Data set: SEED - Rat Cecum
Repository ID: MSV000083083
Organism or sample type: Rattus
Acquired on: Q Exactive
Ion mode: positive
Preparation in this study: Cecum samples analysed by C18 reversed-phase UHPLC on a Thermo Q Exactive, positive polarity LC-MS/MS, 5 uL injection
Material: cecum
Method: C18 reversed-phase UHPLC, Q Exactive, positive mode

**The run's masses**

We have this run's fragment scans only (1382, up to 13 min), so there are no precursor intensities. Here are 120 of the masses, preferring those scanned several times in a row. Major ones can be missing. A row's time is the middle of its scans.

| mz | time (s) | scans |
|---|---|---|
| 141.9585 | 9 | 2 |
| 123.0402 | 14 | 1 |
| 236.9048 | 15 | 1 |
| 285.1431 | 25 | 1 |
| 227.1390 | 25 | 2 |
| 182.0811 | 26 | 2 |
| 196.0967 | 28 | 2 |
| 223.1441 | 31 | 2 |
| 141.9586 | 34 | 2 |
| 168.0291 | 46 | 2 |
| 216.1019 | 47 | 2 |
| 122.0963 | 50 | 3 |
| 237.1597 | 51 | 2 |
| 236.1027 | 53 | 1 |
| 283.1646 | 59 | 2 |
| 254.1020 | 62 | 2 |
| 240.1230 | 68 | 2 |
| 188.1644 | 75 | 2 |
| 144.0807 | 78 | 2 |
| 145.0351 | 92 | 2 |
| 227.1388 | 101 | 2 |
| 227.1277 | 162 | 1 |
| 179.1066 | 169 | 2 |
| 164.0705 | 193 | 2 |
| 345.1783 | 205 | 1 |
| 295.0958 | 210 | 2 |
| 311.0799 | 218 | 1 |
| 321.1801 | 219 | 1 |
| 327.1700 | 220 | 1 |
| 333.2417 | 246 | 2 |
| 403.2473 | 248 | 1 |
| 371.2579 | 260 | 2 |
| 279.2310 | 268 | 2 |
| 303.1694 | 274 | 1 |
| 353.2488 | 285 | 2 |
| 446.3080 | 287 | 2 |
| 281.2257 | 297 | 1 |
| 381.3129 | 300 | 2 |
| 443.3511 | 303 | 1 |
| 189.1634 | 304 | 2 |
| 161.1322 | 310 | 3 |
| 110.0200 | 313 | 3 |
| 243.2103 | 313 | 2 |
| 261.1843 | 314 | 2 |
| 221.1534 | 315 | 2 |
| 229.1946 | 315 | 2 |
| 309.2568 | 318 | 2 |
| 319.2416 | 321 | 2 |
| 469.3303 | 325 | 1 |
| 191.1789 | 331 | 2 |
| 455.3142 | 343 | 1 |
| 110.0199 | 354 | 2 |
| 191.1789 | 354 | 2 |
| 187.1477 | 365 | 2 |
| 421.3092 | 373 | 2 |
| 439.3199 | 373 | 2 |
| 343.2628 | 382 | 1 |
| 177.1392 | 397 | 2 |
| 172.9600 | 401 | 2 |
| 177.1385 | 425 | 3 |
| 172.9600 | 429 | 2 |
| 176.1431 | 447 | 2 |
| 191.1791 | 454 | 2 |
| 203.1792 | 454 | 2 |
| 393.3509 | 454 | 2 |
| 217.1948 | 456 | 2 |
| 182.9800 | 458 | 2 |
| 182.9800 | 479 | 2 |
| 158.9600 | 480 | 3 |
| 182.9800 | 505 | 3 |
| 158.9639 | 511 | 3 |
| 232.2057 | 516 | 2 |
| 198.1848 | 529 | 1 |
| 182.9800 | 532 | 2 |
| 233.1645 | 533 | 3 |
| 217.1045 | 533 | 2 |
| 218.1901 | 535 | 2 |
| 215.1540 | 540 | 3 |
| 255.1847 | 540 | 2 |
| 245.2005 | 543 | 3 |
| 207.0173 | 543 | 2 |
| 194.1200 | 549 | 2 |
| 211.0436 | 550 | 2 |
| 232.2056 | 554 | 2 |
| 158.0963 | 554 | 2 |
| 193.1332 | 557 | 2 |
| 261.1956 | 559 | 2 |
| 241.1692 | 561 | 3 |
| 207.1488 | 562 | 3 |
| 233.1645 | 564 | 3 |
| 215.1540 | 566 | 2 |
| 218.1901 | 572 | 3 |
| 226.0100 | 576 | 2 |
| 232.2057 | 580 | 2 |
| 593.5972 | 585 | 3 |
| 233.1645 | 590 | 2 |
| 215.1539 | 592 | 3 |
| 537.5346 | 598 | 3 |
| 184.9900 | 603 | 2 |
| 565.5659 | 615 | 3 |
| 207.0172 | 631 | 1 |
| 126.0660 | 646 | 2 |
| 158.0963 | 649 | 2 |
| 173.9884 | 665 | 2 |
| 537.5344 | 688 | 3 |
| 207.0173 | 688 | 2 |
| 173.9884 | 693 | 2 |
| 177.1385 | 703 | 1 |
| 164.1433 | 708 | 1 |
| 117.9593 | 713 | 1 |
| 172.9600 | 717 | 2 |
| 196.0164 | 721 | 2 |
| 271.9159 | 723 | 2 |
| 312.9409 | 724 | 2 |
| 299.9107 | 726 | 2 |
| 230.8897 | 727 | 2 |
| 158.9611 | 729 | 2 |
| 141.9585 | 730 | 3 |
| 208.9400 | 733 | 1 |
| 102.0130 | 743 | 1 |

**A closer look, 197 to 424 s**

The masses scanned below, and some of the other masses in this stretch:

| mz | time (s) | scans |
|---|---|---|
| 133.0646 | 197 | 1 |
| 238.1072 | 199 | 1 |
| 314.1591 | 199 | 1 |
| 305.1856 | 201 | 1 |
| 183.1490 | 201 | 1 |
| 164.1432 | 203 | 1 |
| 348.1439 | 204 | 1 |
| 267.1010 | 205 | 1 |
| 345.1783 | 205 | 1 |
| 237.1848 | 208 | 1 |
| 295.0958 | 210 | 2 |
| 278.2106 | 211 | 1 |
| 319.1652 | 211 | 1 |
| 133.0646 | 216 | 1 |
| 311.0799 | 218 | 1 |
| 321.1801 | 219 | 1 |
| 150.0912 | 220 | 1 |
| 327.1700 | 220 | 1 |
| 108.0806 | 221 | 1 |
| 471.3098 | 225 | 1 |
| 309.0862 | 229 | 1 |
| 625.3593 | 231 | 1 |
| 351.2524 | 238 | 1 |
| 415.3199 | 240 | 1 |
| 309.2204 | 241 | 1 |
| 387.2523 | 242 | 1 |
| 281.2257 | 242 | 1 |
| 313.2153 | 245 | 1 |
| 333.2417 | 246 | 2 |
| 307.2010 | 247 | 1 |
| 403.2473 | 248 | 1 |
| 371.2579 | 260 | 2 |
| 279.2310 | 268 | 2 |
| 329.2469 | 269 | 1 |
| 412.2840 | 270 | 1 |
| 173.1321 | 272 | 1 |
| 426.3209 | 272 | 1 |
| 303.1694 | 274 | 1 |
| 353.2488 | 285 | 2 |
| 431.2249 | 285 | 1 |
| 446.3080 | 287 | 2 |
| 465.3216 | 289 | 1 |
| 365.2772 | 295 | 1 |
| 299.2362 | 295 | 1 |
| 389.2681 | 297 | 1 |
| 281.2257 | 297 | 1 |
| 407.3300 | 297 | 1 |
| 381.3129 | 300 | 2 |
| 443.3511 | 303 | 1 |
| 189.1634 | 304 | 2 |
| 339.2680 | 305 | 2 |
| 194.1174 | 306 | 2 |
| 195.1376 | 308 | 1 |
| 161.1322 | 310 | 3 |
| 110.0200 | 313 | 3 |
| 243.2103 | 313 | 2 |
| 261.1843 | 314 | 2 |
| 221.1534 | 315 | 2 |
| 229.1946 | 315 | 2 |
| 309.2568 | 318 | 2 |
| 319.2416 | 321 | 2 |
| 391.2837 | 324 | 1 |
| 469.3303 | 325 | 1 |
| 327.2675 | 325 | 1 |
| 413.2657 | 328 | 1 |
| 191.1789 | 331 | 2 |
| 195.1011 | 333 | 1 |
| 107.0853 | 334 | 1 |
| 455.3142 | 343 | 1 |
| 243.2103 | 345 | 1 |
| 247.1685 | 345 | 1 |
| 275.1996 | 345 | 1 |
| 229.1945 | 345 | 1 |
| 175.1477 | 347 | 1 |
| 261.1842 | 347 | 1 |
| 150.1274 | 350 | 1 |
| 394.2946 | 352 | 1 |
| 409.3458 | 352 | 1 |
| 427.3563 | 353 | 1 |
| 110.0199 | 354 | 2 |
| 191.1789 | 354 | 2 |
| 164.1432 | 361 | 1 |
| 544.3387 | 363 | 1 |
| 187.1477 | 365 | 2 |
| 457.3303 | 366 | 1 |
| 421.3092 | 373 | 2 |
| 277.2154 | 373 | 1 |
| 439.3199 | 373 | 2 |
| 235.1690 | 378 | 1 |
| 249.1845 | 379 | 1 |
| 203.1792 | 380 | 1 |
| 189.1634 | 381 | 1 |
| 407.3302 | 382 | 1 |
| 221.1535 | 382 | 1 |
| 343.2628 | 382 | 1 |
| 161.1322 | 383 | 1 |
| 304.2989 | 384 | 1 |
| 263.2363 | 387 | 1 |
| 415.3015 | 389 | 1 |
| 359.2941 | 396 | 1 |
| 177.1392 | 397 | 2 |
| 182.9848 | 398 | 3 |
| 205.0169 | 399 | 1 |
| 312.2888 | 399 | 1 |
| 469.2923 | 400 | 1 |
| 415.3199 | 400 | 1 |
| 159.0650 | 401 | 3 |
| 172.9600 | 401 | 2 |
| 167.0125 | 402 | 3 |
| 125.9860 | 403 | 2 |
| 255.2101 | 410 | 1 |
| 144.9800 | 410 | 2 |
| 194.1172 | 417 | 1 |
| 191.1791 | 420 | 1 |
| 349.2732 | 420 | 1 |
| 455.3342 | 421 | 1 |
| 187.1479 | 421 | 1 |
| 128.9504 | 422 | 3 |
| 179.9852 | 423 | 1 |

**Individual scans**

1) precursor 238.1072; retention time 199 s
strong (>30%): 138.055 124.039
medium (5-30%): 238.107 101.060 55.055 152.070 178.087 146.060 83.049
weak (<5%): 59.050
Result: Ion formula C12H16NO4+; adduct and structure open. Estimated probability 0.99.
Annotated peaks: 55.055: C4H7+ | 59.050: C3H7O+ | 83.049: C5H7O+ | 101.060: C5H9O2+ | 124.039: C6H6NO2+ | 138.055: C7H8NO2+ | 146.060: C9H8NO+ (loss of C3H8O3) | 152.070: C8H10NO2+ (loss of C4H6O2) | 238.107: precursor

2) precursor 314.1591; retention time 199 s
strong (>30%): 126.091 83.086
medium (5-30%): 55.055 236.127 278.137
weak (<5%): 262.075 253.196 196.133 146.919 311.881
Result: Ion formula C15H24NO6+; adduct and structure open. Estimated probability 0.97. Class: Carboxylic acids and derivatives.
Annotated peaks: 55.055: C4H7+ | 83.086: C6H11+ | 126.091: C7H12NO+

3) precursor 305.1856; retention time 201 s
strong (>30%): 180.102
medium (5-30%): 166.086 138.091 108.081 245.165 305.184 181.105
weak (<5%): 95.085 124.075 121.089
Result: Ion formula C17H25N2O3+; adduct and structure open. Estimated probability 0.98.
Annotated peaks: 108.081: C7H10N+ | 138.091: C8H12NO+ | 166.086: C9H12NO2+ | 180.102: C10H14NO2+ | 245.165: C15H21N2O+ (loss of C2H4O2) | 305.184: precursor

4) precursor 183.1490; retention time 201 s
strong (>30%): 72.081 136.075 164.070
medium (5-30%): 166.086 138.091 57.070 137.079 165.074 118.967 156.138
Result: Ion formula C10H19N2O+; adduct and structure open. Estimated probability 0.98.
Annotated peaks: 57.070: C4H9+ | 72.081: C4H10N+ | 138.091: C8H12NO+ (loss of C2H7N) | 156.138: C9H18NO+ (loss of HCN)

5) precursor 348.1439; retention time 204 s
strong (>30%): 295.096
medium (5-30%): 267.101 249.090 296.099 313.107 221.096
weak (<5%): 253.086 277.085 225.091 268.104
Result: Ion formula C18H22NO6+; adduct and structure open. Estimated probability 0.99.
Annotated peaks: 221.096: C16H13O+ | 249.090: C17H13O2+ | 253.086: C16H13O3+ | 267.101: C17H15O3+ | 295.096: C18H15O4+ (loss of 2 H2O + NH3) | 313.107: C18H17O5+ (loss of H2O + NH3)

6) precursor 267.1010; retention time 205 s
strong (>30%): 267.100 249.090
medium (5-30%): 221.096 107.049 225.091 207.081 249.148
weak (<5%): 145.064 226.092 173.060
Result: Ion formula C17H15O3+; adduct and structure open. Estimated probability 1.00.
Annotated peaks: 107.049: C7H7O+ | 145.064: C10H9O+ | 173.060: C11H9O2+ (loss of C6H6O) | 207.081: C15H11O+ (loss of C2H4O2) | 221.096: C16H13O+ (loss of CH2O2) | 225.091: C15H13O2+ (loss of C2H2O) | 249.090: C17H13O2+ (loss of H2O) | 267.100: precursor

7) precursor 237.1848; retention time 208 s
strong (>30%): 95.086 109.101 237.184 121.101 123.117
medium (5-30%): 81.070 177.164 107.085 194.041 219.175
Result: Ion formula C15H25O2+; adduct and structure open. Estimated probability 1.00.
Annotated peaks: 81.070: C6H9+ | 95.086: C7H11+ | 107.085: C8H11+ | 109.101: C8H13+ | 121.101: C9H13+ | 123.117: C9H15+ | 177.164: C13H21+ (loss of C2H4O2) | 219.175: C15H23O+ (loss of H2O) | 237.184: precursor

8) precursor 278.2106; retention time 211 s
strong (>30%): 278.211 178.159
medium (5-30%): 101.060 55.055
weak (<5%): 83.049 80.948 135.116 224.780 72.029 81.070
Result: Ion formula C17H28NO2+; adduct and structure open. Estimated probability 1.00.
Annotated peaks: 55.055: C4H7+ | 83.049: C5H7O+ | 101.060: C5H9O2+ | 135.116: C10H15+ | 178.159: C12H20N+ | 278.211: precursor

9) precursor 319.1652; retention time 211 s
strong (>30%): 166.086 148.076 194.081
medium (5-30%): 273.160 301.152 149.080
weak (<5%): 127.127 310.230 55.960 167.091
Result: Ion C17H23N2O4+, likely [M+H]+ of C17H22N2O4; structure open. Estimated probability 0.95.
Annotated peaks: 148.076: C9H10NO+ | 166.086: C9H12NO2+ | 194.081: C10H12NO3+ | 273.160: C16H21N2O2+ (loss of CH2O2)

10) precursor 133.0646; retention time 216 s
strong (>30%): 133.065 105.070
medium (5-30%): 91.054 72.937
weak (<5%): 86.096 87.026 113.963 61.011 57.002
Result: Ion formula C9H9O+; adduct and structure open. Estimated probability 1.00.
Annotated peaks: 91.054: C7H7+ (loss of C2H2O) | 105.070: C8H9+ (loss of CO) | 133.065: precursor

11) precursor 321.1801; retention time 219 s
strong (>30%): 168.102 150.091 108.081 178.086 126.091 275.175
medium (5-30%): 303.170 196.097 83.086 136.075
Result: Ion C17H25N2O4+, likely [M+H]+ of C17H24N2O4; structure open. Estimated probability 0.92.
Annotated peaks: 83.086: C6H11+ | 108.081: C7H10N+ | 126.091: C7H12NO+ | 136.075: C8H10NO+ | 150.091: C9H12NO+ | 168.102: C9H14NO2+ | 178.086: C10H12NO2+ | 196.097: C10H14NO3+ | 275.175: C16H23N2O2+ (loss of CH2O2) | 303.170: C17H23N2O3+ (loss of H2O)

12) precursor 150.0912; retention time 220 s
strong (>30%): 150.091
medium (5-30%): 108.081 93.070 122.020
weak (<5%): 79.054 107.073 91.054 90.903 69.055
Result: Ion C9H12NO+, likely [M+H]+ of C9H11NO; structure open. Estimated probability 0.99.
Annotated peaks: 79.054: C6H7+ (loss of C3H5NO) | 91.054: C7H7+ (loss of C2H5NO) | 93.070: C7H9+ (loss of C2H3NO) | 107.073: C7H9N+• | 108.081: C7H10N+ (loss of C2H2O) | 150.091: precursor
Ranked candidates for C9H11NO [M+H]+: 4`-Methylacetanilide, CC(=O)Nc1ccc(C)cc1: 0.18 | 2`-Methylacetanilide, CC(=O)Nc1ccccc1C: 0.04 | N-(3-methylcyclohexa-2,4-dien-1-ylidene)acetamide, CC(=O)N=C1C=C(C)C=CC1: 0.03 | something else: 0.75

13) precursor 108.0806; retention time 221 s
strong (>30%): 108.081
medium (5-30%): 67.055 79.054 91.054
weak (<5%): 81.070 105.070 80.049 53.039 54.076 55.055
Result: Ion formula C7H10N+; adduct and structure open. Estimated probability 1.00.
Annotated peaks: 53.039: C4H5+ (loss of C3H5N) | 55.055: C4H7+ (loss of C3H3N) | 67.055: C5H7+ (loss of C2H3N) | 79.054: C6H7+ (loss of CH3N) | 80.049: C5H6N+ (loss of C2H4) | 81.070: C6H9+ (loss of HCN) | 91.054: C7H7+ (loss of NH3) | 108.081: precursor

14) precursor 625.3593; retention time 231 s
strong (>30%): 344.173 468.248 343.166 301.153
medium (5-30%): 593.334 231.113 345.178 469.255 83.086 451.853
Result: Ion C34H49N4O7+, likely [M+H]+ of C34H48N4O7; structure open. Estimated probability 0.96. Class: Tetrapyrroles and derivatives.
Annotated peaks: 83.086: C6H11+ | 231.113: C13H15N2O2+ | 301.153: C17H21N2O3+ | 343.166: C19H23N2O4+ | 344.173: C19H24N2O4+• | 468.248: C26H34N3O5+ | 593.334: C33H45N4O6+ (loss of CH4O)

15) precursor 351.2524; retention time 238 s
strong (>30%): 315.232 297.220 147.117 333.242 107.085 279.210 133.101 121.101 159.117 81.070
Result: Ion C21H35O4+, likely [M+H]+ of C21H34O4; structure open. Estimated probability 0.95. Class: Steroids and steroid derivatives.
Annotated peaks: 81.070: C6H9+ | 107.085: C8H11+ | 121.101: C9H13+ | 133.101: C10H13+ | 147.117: C11H15+ | 159.117: C12H15+ | 279.210: C21H27+ | 297.220: C21H29O+ (loss of 3 H2O) | 315.232: C21H31O2+ (loss of 2 H2O) | 333.242: C21H33O3+ (loss of H2O)
Ranked candidates for C21H34O4 [M+H]+: 3alpha,20alpha,21-Trihydroxy-5beta-pregnane-11-one, CC12CC(=O)C3C(CCC4CC(O)CCC43C)C1CCC2C(O)CO: 0.30 | Pregnanetriolone, CC(O)C1(O)CCC2C3CCC4CC(O)CCC4(C)C3C(=O)CC21C: 0.07 | something else: 0.63

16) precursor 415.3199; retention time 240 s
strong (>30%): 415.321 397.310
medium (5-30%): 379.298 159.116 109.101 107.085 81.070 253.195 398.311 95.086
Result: Ion formula C27H43O3+; adduct and structure open. Estimated probability 1.00.
Annotated peaks: 81.070: C6H9+ | 95.086: C7H11+ | 107.085: C8H11+ | 109.101: C8H13+ | 159.116: C12H15+ | 253.195: C19H25+ | 379.298: C27H39O+ (loss of 2 H2O) | 397.310: C27H41O2+ (loss of H2O) | 415.321: precursor

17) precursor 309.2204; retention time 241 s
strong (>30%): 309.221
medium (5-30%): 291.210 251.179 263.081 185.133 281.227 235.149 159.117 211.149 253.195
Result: Ion formula C22H29O+; adduct and structure open. Estimated probability 0.97.
Annotated peaks: 159.117: C12H15+ | 185.133: C14H17+ | 235.149: C18H19+ (loss of C4H10O) | 251.179: C19H23+ (loss of C3H6O) | 253.195: C19H25+ (loss of C3H4O) | 281.227: C21H29+ (loss of CO) | 291.210: C22H27+ (loss of H2O) | 309.221: precursor

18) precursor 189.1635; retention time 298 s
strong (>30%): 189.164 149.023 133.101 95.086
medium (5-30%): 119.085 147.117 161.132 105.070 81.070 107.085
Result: Ion formula C14H21+; adduct and structure open. Estimated probability 1.00.
Annotated peaks: 81.070: C6H9+ | 95.086: C7H11+ (loss of C7H10) | 105.070: C8H9+ (loss of C6H12) | 107.085: C8H11+ (loss of C6H10) | 119.085: C9H11+ (loss of C5H10) | 133.101: C10H13+ (loss of C4H8) | 147.117: C11H15+ (loss of C3H6) | 161.132: C12H17+ (loss of C2H4) | 189.164: precursor
Ranked candidates for C14H22O [M+H-H2O]+: C=C(C)C1CCC2(C)CCC(O)C=C2C1: 0.09 | CC1(O)CCC2C=CCC3C(C21)C3(C)C (in silico): 0.03 | CC1=CC2(C=CC(C)O2)C(C(C)C)CC1: 0.03 | something else: 0.85

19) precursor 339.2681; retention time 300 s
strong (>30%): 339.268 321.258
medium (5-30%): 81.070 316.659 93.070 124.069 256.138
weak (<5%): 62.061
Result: Ion formula C24H35O+; adduct and structure open. This scan alone may not settle the call. Estimated probability 0.93.
Annotated peaks: 81.070: C6H9+ | 93.070: C7H9+ | 321.258: C24H33+ (loss of H2O) | 339.268: precursor

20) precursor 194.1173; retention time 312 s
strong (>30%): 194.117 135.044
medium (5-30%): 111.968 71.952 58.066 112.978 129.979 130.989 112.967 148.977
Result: Ion C11H16NO2+, likely [M]+ of C11H16NO2; structure open.

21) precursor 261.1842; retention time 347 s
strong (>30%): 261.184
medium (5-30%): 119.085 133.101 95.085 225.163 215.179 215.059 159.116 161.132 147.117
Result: Ion formula C17H25O2+; adduct and structure open. May be an in-source fragment. Estimated probability 1.00.
Annotated peaks: 95.085: C7H11+ | 119.085: C9H11+ | 133.101: C10H13+ | 147.117: C11H15+ | 159.116: C12H15+ | 161.132: C12H17+ | 215.179: C16H23+ (loss of CH2O2) | 225.163: C17H21+ (loss of 2 H2O) | 261.184: precursor

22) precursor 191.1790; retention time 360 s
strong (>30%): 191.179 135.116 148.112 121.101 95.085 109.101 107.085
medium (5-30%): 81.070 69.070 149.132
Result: Ion formula C14H23+; adduct and structure open. Estimated probability 1.00.
Annotated peaks: 69.070: C5H9+ | 81.070: C6H9+ | 95.085: C7H11+ (loss of C7H12) | 107.085: C8H11+ (loss of C6H12) | 109.101: C8H13+ (loss of C6H10) | 121.101: C9H13+ (loss of C5H10) | 135.116: C10H15+ (loss of C4H8) | 149.132: C11H17+ (loss of C3H6) | 191.179: precursor

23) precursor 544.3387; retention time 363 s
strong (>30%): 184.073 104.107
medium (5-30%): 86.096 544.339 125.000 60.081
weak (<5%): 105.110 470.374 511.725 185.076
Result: lysophosphatidylcholine; LPC 20:4; C28H50NO7P; [M+H]+.
Annotated peaks: 60.081: C3H10N+ | 86.096: C5H12N+ | 104.107: C5H14NO+ | 125.000: C2H6O4P+ | 184.073: C5H15NO4P+ | 544.339: precursor

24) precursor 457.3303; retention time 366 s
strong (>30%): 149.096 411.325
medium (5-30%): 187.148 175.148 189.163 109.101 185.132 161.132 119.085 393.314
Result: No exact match. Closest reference: Betulonic acid, C=C(C)C1CCC2(C(=O)O)CCC3(C)C(CCC4C5(C)CCC(=O)C(C)(C)C5CCC43C)C12 ([M+H]+ 455.3520), shifted by +1.9793 (+O -CH2). That gives C29H44O4 ([M+H]+). The scaffold is a hypothesis.
Annotated peaks: 109.101: C8H13+ | 119.085: C9H11+ | 149.096: C10H13O+ | 161.132: C12H17+ | 175.148: C13H19+ | 185.132: C14H17+ | 187.148: C14H19+ | 189.163: C14H21+ | 393.314: C28H41O+ (loss of CH2O2 + H2O) | 411.325: C28H43O2+ (loss of CH2O2)

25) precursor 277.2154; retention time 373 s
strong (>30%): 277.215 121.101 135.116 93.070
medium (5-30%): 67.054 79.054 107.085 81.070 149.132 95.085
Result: Ion formula C18H29O2+; adduct and structure open. Estimated probability 1.00.
Annotated peaks: 67.054: C5H7+ | 79.054: C6H7+ | 81.070: C6H9+ | 93.070: C7H9+ | 95.085: C7H11+ | 107.085: C8H11+ | 121.101: C9H13+ | 135.116: C10H15+ | 149.132: C11H17+ | 277.215: precursor

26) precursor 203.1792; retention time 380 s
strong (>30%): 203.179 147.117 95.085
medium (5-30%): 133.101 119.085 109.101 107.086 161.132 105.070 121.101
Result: Ion formula C15H23+; adduct and structure open. Estimated probability 1.00.
Annotated peaks: 95.085: C7H11+ | 105.070: C8H9+ (loss of C7H14) | 107.086: C8H11+ (loss of C7H12) | 109.101: C8H13+ (loss of C7H10) | 119.085: C9H11+ (loss of C6H12) | 121.101: C9H13+ (loss of C6H10) | 133.101: C10H13+ (loss of C5H10) | 147.117: C11H15+ (loss of C4H8) | 161.132: C12H17+ (loss of C3H6) | 203.179: precursor

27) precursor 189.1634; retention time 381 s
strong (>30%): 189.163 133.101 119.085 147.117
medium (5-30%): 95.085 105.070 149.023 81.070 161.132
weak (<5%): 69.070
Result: Ion formula C14H21+; adduct and structure open. Estimated probability 1.00.
Annotated peaks: 69.070: C5H9+ | 81.070: C6H9+ | 95.085: C7H11+ (loss of C7H10) | 105.070: C8H9+ (loss of C6H12) | 119.085: C9H11+ (loss of C5H10) | 133.101: C10H13+ (loss of C4H8) | 147.117: C11H15+ (loss of C3H6) | 161.132: C12H17+ (loss of C2H4) | 189.163: precursor

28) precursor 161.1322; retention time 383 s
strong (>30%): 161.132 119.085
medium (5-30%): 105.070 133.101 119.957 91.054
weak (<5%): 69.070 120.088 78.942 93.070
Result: Ion formula C12H17+; adduct and structure open. Estimated probability 1.00.
Annotated peaks: 69.070: C5H9+ (loss of C7H8) | 91.054: C7H7+ (loss of C5H10) | 105.070: C8H9+ (loss of C4H8) | 119.085: C9H11+ (loss of C3H6) | 133.101: C10H13+ (loss of C2H4) | 161.132: precursor

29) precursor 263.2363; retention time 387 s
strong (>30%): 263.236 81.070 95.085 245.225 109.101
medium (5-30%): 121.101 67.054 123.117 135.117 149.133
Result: Ion formula C18H31O+; adduct and structure open. Estimated probability 1.00.
Annotated peaks: 67.054: C5H7+ | 81.070: C6H9+ | 95.085: C7H11+ | 109.101: C8H13+ | 121.101: C9H13+ | 123.117: C9H15+ | 135.117: C10H15+ | 149.133: C11H17+ | 245.225: C18H29+ (loss of H2O) | 263.236: precursor

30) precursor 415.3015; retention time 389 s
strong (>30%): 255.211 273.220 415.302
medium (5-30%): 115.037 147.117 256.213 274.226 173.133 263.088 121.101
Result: Best ion formula, uncertain: C21H44NaO6+. This scan alone may not settle the call. Estimated probability 0.69.
Annotated peaks: 115.037: C3H8NaO3+ | 121.101: C9H13+ | 147.117: C11H15+ | 173.133: C13H17+ | 273.220: C19H29O+ | 415.302: precursor

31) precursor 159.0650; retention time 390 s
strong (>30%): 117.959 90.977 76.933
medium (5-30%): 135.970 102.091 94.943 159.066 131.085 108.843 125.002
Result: Likely inorganic or metal-containing ion. Estimated probability 0.80.

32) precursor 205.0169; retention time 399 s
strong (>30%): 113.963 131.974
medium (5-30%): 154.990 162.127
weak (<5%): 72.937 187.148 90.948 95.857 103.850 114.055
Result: Likely inorganic or metal-containing ion. Estimated probability 0.80.

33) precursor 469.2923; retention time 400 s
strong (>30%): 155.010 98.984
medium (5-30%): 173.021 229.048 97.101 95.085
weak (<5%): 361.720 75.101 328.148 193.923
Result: Tentatively the lipid LPG O-16:1 (C22H45O8P, [M+H]+). Estimated probability 0.69.
Annotated peaks: 95.085: C7H11+ | 97.101: C7H13+ | 98.984: H4O4P+ | 155.010: C3H8O5P+ | 173.021: C3H10O6P+ | 229.048: C6H14O7P+

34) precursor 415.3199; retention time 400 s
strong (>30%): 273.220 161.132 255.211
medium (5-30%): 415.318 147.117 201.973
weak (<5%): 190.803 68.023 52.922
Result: Ion C27H43O3+, likely [M+H]+ of C27H42O3; structure open. Estimated probability 0.76.
Annotated peaks: 147.117: C11H15+ | 161.132: C12H17+ | 255.211: C19H27+ | 273.220: C19H29O+ | 415.318: precursor
Ranked candidates for C27H42O3 [M+H]+: CC1COC23OC4CC5C6CCC7CC(O)CCC7(C)C6CCC5(C)C4C2(C)C3C1: 0.08 | CC1C=CC2(OC1)OC1CC3C4CCC5CC(O)CCC5(C)C4CCC3(C)C1C2C (in silico): 0.07 | something else: 0.85

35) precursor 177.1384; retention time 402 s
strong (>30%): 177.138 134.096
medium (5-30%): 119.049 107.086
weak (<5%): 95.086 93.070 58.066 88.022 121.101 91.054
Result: Ion C11H17N2+, likely [M+H]+ of C11H16N2; structure open. Estimated probability 0.88.
Annotated peaks: 58.066: C3H8N+ | 91.054: C7H7+ (loss of C4H10N2) | 93.070: C7H9+ (loss of C4H8N2) | 95.086: C7H11+ (loss of C4H6N2) | 107.086: C8H11+ (loss of C3H6N2) | 121.101: C9H13+ (loss of C2H4N2) | 134.096: C9H12N+ (loss of C2H5N) | 177.138: precursor
Ranked candidates for C11H16N2 [M+H]+: 1-(3-Methylphenyl)piperazine, Cc1cccc(N2CCNCC2)c1: 0.10 | 1-(4-methylphenyl)piperazine, Cc1ccc(N2CCNCC2)cc1: 0.06 | Ortho-Methylphenylpiperazine, Cc1ccccc1N1CCNCC1: 0.04 | something else: 0.80

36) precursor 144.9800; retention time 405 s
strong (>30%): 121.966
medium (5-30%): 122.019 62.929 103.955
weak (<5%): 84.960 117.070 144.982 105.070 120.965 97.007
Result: Likely inorganic or metal-containing ion. Estimated probability 0.80.

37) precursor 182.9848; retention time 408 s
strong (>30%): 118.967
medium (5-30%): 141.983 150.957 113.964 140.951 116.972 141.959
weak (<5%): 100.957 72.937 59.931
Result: Likely inorganic or metal-containing ion. Estimated probability 0.80.

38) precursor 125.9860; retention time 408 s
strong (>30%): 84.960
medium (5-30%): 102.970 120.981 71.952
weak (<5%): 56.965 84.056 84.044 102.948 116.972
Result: Probably not a sample metabolite as such: calcium adduct ion, CaC3H4NO2+. Estimated probability 0.65.

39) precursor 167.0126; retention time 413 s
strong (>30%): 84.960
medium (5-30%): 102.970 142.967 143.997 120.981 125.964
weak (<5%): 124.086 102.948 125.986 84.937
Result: Likely inorganic or metal-containing ion. Estimated probability 0.80.

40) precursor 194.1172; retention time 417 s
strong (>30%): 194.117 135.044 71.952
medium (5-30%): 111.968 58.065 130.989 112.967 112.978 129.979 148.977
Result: Ion C11H16NO2+, likely [M]+ of C11H16NO2; structure open.

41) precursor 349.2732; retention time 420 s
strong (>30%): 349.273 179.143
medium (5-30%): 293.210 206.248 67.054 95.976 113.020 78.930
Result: Best ion formula, uncertain: C22H37O3+. Estimated probability 0.83.
Annotated peaks: 67.054: C5H7+ | 179.143: C12H19O+ | 293.210: C18H29O3+ (loss of C4H8) | 349.273: precursor
Ranked candidates for C22H36O3 [M+H]+: CCC1C2CC(C(=O)OC(C)(CC)C3CCC(=O)CC3)C(C2)C1CC: 0.22 | 12,15-Epoxy-13,14-dimethyleicosa-10,12,14-trienoic acid, CCCCCc1oc(C=CCCCCCCCCC(=O)O)c(C)c1C: 0.10 | CCC(C)(OC(=O)C1CC2CC1C(C)C2C(C)C)C1CCC(=O)CC1: 0.09 | CCC1C2CC(C(=O)OC(C)(C)C3CCC(C)CC3=O)C(C2)C1CC: 0.08 | something else: 0.51

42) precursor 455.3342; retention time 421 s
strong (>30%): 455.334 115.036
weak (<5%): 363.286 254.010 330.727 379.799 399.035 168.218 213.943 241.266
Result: Best ion formula, uncertain: C24H48NaO6+. Estimated probability 0.78.
Annotated peaks: 115.036: C3H8NaO3+ | 455.334: precursor

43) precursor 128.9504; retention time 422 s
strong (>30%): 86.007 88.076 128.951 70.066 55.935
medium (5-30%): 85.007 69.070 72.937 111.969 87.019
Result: Probably not a sample metabolite as such: iron adduct ion, FeC2H3NO2+. This scan alone may not settle the call. Estimated probability 0.95.

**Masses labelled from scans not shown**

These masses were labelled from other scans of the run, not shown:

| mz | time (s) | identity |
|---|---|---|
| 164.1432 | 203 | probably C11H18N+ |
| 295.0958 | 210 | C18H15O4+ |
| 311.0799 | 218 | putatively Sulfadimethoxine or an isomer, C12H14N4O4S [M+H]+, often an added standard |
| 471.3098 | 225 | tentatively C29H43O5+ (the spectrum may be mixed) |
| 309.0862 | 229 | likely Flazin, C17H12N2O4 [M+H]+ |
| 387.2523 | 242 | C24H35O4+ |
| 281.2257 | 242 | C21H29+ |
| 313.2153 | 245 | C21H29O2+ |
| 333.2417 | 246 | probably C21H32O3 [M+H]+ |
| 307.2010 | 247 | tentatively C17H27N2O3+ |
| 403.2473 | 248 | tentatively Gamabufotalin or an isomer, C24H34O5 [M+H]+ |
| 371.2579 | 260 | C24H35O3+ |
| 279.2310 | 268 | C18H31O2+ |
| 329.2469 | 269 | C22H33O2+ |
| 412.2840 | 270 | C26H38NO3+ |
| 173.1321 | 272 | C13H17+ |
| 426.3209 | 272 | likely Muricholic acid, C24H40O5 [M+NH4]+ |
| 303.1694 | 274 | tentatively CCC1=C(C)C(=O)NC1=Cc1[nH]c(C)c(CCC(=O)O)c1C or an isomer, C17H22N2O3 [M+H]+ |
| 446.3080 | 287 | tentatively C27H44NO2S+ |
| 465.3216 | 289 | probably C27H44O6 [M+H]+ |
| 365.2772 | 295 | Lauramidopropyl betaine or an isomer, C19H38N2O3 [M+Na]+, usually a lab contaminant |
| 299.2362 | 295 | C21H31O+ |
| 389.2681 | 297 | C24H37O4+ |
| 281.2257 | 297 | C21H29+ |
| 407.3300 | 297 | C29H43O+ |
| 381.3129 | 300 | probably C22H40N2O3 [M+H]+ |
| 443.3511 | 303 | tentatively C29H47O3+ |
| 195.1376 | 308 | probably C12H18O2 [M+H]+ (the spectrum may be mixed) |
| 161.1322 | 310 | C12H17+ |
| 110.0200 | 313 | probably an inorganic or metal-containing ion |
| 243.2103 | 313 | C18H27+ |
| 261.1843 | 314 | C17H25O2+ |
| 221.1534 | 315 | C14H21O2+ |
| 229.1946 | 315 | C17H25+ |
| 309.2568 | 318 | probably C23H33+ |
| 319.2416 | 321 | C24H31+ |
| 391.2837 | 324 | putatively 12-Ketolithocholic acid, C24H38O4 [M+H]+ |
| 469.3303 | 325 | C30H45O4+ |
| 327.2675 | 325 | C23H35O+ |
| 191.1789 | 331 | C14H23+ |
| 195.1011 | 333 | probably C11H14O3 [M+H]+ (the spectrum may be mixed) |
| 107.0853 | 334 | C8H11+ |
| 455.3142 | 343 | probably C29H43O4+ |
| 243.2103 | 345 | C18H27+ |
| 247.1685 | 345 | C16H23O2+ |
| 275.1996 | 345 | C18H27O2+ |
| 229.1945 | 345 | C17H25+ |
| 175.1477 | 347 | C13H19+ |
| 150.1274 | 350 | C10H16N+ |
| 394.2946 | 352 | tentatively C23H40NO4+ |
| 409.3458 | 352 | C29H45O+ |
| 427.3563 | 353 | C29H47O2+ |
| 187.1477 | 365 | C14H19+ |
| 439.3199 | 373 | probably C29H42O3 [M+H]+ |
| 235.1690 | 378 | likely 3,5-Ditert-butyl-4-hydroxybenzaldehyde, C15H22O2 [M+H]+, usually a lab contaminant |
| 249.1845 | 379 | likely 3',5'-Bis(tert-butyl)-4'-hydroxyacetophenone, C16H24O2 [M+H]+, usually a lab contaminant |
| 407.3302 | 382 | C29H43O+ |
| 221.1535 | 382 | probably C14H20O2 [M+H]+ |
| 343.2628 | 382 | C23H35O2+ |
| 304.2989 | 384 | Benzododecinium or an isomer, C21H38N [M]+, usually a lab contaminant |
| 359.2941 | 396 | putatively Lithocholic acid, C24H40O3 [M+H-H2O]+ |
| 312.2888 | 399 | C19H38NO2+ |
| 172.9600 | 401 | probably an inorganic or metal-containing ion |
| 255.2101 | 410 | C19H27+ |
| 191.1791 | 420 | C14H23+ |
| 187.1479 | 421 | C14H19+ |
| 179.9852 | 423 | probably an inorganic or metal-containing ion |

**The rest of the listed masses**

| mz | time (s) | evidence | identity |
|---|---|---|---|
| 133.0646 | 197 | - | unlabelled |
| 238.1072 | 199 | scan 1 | C12H16NO4+ |
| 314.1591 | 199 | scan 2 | C15H24NO6+ |
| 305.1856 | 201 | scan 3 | C17H25N2O3+ |
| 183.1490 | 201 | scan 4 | C10H19N2O+ |
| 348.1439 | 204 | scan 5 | C18H22NO6+ |
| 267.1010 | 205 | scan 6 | C17H15O3+ |
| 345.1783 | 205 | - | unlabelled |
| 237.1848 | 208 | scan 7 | C15H25O2+ |
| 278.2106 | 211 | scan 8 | C17H28NO2+ |
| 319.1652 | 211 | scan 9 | probably C17H22N2O4 [M+H]+ |
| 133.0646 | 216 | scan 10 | C9H9O+ |
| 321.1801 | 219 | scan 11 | probably C17H24N2O4 [M+H]+ |
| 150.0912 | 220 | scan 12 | probably C9H11NO [M+H]+ |
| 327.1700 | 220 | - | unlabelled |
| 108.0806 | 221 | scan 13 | C7H10N+ |
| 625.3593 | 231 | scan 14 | probably C34H48N4O7 [M+H]+ |
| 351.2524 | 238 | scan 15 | probably C21H34O4 [M+H]+ |
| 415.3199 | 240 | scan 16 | C27H43O3+ |
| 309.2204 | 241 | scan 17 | C22H29O+ |
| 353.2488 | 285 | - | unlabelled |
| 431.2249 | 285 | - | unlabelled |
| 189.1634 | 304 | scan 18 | C14H21+ |
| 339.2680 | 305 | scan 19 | probably C24H35O+ |
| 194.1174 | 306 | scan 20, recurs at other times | probably C11H16NO2 [M]+ (perhaps background, or a peak's tail) |
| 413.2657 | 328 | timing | probably [M+Na]+ of the molecule that gives 391.2837 (putatively 12-Ketolithocholic acid) |
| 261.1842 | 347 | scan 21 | C17H25O2+ |
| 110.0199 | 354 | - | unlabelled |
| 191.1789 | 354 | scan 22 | C14H23+ |
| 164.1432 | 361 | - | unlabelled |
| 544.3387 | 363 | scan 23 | LPC 20:4, C28H50NO7P [M+H]+ |
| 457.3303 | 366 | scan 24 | probably C29H44O4 [M+H]+ |
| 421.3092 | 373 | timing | probably [M+H-H2O]+ of the molecule that gives 439.3199 (C29H42O3) |
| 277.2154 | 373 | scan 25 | C18H29O2+ |
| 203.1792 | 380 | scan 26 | C15H23+ |
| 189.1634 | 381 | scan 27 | C14H21+ |
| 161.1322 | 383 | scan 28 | C12H17+ |
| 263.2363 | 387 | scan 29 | C18H31O+ |
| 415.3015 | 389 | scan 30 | tentatively C21H44NaO6+ |
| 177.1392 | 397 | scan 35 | probably C11H16N2 [M+H]+ |
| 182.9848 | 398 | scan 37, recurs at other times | probably an inorganic or metal-containing ion (perhaps background, or a peak's tail) |
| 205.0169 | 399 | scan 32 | probably an inorganic or metal-containing ion |
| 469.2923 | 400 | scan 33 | tentatively LPG O-16:1, C22H45O8P [M+H]+ |
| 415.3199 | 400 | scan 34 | probably C27H42O3 [M+H]+ |
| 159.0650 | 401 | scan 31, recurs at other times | probably an inorganic or metal-containing ion (perhaps background, or a peak's tail) |
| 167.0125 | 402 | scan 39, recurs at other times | probably an inorganic or metal-containing ion (perhaps background, or a peak's tail) |
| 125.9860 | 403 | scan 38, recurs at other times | probably a calcium adduct ion (perhaps background, or a peak's tail) |
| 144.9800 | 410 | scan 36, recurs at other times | probably an inorganic or metal-containing ion (perhaps background, or a peak's tail) |
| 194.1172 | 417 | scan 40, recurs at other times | probably C11H16NO2 [M]+ (perhaps background, or a peak's tail) |
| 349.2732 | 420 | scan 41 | tentatively C22H37O3+ |
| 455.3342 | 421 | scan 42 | tentatively C24H48NaO6+ |
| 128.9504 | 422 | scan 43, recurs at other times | probably an iron adduct ion (perhaps background, or a peak's tail) |

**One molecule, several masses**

- At 324 s, 2 masses probably come from one molecule, putatively 12-Ketolithocholic acid (C24H38O4): 391.2837 [M+H]+ and 413.2657 [M+Na]+.
- At 373 s, 2 masses probably come from one molecule, C29H42O3: 439.3199 [M+H]+ and 421.3092 [M+H-H2O]+.